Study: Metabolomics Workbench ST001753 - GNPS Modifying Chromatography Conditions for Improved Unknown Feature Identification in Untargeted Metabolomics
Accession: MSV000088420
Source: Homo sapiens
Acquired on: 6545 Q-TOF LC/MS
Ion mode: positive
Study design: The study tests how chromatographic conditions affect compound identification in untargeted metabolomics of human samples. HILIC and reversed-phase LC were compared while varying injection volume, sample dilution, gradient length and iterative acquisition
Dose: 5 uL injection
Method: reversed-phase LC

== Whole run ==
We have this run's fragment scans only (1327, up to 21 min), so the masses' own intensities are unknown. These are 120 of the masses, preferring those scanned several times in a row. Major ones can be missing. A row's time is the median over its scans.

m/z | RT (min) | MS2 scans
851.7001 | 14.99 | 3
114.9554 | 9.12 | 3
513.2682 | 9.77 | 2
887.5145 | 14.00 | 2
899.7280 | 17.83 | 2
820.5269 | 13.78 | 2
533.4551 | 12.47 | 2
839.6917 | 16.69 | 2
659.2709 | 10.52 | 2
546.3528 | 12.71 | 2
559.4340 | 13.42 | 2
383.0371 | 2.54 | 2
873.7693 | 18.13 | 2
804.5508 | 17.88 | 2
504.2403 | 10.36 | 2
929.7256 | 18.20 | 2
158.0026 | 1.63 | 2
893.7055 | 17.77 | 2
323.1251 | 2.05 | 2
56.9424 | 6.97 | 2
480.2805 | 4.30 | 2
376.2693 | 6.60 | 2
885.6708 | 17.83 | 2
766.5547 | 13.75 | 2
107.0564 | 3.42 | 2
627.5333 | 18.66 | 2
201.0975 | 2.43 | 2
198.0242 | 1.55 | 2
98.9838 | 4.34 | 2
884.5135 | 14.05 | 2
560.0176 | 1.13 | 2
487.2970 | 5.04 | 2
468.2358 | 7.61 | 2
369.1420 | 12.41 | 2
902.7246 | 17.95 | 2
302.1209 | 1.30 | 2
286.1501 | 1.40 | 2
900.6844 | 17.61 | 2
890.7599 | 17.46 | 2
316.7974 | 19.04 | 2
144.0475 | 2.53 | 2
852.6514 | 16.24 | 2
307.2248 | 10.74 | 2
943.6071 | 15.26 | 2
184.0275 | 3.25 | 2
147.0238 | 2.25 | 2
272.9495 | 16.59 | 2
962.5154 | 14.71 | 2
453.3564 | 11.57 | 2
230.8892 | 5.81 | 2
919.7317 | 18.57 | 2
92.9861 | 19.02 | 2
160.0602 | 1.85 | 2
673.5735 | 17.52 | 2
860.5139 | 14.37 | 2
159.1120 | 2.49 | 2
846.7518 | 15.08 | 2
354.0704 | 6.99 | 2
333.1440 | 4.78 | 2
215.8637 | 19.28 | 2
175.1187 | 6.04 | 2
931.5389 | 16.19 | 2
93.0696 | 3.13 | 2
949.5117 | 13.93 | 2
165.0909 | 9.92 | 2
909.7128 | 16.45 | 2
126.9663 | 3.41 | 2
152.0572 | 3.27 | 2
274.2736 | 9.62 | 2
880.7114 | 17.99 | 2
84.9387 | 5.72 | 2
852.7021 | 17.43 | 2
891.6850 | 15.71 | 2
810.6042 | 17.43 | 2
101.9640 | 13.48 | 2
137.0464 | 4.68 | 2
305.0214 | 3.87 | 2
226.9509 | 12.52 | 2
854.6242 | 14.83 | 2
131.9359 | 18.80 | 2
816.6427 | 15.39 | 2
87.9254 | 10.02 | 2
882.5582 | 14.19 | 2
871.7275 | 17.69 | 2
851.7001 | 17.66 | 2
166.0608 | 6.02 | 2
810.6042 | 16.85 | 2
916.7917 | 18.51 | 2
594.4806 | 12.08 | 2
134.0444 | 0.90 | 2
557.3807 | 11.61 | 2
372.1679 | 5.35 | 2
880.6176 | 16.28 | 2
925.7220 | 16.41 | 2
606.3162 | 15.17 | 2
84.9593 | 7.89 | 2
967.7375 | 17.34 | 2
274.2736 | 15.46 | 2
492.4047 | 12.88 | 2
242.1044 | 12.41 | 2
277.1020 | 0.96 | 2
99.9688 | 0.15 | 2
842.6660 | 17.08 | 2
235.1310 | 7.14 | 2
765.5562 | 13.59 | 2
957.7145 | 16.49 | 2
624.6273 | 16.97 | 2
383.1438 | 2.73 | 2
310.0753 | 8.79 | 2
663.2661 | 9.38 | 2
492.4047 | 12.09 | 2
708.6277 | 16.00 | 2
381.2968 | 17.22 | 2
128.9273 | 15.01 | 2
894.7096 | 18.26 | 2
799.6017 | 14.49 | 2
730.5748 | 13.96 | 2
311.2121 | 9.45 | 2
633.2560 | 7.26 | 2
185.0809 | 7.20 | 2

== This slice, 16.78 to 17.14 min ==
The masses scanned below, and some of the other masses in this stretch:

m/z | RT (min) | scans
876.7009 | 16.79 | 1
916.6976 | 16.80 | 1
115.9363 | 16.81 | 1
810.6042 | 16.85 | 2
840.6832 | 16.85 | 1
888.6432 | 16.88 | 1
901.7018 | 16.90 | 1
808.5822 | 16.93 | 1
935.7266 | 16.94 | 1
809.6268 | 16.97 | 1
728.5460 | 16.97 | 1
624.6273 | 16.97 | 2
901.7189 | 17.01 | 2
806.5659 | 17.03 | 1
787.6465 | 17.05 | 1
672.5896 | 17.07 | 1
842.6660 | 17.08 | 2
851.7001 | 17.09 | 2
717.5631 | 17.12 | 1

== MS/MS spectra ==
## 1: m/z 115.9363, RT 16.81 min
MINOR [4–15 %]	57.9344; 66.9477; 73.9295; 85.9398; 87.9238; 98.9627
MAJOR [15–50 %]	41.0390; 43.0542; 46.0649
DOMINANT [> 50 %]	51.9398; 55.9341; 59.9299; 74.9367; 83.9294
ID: Likely inorganic or metal-containing ion.

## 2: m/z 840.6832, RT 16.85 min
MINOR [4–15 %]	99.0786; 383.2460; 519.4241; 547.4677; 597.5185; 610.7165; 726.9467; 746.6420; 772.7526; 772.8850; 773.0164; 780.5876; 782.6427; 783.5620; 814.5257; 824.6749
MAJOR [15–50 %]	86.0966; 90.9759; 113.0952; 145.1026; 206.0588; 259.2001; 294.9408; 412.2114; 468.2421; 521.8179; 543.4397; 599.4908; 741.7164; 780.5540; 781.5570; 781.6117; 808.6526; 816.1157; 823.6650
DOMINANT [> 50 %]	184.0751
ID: Tentatively the lipid PC 41:1 (C49H96NO8P, [M+H-H2O]+).

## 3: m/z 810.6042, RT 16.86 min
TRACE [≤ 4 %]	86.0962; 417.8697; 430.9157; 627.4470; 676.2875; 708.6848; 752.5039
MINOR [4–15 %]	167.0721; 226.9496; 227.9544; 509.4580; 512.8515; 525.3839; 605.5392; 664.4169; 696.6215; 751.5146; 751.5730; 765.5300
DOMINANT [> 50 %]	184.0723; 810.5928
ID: Probably PC 38:4, C46H84NO8P, as [M+H]+.
Assigned peaks:
- 810.5928 = C46H85NO8P+ precursor
- 509.4580 = C32H61O4+
- 184.0723 = C5H15NO4P+
- 167.0721 = C12H9N+•
- 86.0962 = C5H12N+

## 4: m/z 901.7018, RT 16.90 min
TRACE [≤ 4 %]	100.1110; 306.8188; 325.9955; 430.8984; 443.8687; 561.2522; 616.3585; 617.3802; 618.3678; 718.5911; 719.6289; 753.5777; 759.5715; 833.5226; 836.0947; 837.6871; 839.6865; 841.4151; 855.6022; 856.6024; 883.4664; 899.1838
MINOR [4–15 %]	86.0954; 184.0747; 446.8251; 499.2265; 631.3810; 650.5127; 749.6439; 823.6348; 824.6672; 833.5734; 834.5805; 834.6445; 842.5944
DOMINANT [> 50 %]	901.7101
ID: Losses from the precursor: CH2O2 + H2O to 837.6871. Low-mass fragments fit 100.1110 C6H14N+, 86.0954 C5H12N+.

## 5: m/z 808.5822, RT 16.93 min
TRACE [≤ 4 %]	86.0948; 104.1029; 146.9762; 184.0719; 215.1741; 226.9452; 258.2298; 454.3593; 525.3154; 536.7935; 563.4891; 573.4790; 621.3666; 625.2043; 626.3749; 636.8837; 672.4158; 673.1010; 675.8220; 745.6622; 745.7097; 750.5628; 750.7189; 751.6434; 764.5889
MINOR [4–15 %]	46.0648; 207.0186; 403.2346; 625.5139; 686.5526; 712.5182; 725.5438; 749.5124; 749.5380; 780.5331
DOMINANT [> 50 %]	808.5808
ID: Tentatively the lipid PC 36:2 (C44H84NO8P, [M+Na]+).
Assigned peaks:
- 808.5808 = C44H84NNaO8P+ precursor
- 764.5889 = C43H84NNaO6P+ (CO2 lost)
- 749.5124 = C41H75NaO8P+ (C3H9N lost)
- 626.3749 = C31H58NNaO8P+ (C13H26 lost)
- 207.0186 = C8H9NaO3P+
- 46.0648 = C2H8N+

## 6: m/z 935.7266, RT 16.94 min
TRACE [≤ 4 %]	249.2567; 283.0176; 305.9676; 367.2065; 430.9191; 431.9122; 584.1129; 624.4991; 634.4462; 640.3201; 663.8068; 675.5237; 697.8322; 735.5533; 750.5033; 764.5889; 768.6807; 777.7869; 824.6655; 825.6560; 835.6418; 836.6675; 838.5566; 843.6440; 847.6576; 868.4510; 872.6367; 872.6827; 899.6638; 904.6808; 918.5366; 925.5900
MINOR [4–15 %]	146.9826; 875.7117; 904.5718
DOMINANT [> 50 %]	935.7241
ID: Losses from the precursor: CH5N to 904.6808.

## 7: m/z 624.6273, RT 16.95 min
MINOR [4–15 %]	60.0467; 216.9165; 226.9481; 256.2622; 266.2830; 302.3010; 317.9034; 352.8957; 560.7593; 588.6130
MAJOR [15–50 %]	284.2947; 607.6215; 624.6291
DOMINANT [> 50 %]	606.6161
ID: Tentatively the lipid Cer 40:0;O2 (C40H81NO3, [M+H]+). A better scan would help confirm this.
Assigned peaks:
- 624.6291 = C40H82NO3+ precursor
- 606.6161 = C40H80NO2+ (H2O lost)
- 284.2947 = C18H38NO+
- 266.2830 = C18H36N+
- 256.2622 = C16H34NO+

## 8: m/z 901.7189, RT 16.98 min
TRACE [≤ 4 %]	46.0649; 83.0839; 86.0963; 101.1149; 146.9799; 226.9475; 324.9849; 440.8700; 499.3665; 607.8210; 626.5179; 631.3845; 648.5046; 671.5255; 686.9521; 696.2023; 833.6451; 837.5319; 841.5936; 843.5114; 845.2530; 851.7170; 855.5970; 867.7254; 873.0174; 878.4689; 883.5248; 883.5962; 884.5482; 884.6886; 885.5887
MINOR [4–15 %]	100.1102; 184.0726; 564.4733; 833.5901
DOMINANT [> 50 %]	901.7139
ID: Losses from the precursor: NH3 to 884.6886, H2S to 867.7254. Low-mass fragments fit 86.0963 C5H12N+, 46.0649 C2H8N+.

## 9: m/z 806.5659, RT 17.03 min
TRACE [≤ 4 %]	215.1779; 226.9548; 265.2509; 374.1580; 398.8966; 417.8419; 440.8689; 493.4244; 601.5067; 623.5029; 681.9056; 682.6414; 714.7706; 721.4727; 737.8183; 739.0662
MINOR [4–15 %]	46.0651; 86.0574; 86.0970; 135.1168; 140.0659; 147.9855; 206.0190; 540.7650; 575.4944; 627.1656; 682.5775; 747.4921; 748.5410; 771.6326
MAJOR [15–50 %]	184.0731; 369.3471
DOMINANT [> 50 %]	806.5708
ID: Losses from the precursor: C3H9N to 747.4921. Low-mass fragments fit 135.1168 C10H15+, 86.0970 C5H12N+, 46.0651 C2H8N+.

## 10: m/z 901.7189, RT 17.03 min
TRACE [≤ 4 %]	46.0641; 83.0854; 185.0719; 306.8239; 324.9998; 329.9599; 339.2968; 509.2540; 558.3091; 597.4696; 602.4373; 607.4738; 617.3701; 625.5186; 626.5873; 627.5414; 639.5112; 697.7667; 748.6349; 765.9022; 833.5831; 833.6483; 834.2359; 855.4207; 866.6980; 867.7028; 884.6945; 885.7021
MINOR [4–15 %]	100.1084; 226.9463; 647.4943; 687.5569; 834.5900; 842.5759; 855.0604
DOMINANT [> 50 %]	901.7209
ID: Losses from the precursor: NH3 to 884.6945. Low-mass fragments fit 83.0854 C6H11+, 46.0641 C2H8N+.

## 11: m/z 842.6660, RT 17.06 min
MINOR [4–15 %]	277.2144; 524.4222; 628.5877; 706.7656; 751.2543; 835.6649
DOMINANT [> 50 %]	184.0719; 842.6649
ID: PC 40:2, C48H92NO8P, [M+H]+; phosphatidylcholine by its class-specific fragments.
Assigned peaks:
- 842.6649 = C48H93NO8P+ precursor
- 628.5877 = C38H78NO5+
- 524.4222 = C31H59NO3P+
- 277.2144 = C18H29O2+
- 184.0719 = C5H15NO4P+

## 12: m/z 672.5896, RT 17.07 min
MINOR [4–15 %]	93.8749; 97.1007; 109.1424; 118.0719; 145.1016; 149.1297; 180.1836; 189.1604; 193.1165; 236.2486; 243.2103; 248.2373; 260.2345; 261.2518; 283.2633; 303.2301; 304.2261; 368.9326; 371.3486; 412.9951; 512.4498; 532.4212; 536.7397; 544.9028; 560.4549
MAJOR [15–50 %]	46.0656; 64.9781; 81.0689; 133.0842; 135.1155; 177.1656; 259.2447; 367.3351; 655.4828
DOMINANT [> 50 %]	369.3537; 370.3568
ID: Low-mass fragments fit 145.1016 C11H13+, 97.1007 C7H13+, 46.0656 C2H8N+.

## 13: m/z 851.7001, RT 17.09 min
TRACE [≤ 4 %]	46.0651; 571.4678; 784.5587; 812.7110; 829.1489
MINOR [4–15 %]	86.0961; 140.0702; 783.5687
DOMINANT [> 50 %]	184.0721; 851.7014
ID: Probably SM 45:4;O2, C50H95N2O6P, as [M+H]+.
Assigned peaks:
- 851.7014 = C50H96N2O6P+ precursor
- 184.0721 = C5H15NO4P+
- 140.0702 = C7H10NO2+
- 86.0961 = C5H12N+
- 46.0651 = C2H8N+

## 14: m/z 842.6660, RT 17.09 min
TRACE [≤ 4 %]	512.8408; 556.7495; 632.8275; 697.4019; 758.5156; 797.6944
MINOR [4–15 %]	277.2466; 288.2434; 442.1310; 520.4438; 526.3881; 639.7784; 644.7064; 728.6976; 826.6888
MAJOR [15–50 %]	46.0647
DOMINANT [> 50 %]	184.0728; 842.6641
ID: Level 3: PC 40:2 | C48H92NO8P | [M+H]+.
Assigned peaks:
- 842.6641 = C48H93NO8P+ precursor
- 644.7064 = C45H90N+ (C3H3O8P lost)
- 526.3881 = C26H57NO7P+
- 184.0728 = C5H15NO4P+
- 46.0647 = C2H8N+

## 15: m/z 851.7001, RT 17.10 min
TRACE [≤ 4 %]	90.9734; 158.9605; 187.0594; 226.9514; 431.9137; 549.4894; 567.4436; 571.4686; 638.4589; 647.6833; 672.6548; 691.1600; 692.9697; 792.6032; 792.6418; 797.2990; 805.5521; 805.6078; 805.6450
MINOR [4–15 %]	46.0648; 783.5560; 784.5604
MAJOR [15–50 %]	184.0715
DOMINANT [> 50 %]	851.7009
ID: Ion formula probably C50H96N2O6P+.

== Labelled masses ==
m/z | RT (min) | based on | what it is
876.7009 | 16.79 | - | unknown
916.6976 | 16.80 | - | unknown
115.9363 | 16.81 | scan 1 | probably an inorganic or metal-containing ion
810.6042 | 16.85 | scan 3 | likely PC 38:4, C46H84NO8P [M+H]+
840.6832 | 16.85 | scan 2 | tentatively PC 41:1, C49H96NO8P [M+H-H2O]+
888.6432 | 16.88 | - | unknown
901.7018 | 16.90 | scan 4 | unknown
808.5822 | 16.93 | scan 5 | tentatively PC 36:2, C44H84NO8P [M+Na]+
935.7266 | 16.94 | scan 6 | unknown
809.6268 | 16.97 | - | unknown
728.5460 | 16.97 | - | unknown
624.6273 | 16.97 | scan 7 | tentatively Cer 40:0;O2, C40H81NO3 [M+H]+
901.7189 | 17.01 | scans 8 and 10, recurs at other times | unknown (perhaps background, or a peak's tail)
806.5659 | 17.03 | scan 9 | unknown
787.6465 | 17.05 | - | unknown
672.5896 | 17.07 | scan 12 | unknown
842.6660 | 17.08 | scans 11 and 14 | PC 40:2, C48H92NO8P [M+H]+
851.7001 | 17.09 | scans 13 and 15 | likely SM 45:4;O2, C50H95N2O6P [M+H]+
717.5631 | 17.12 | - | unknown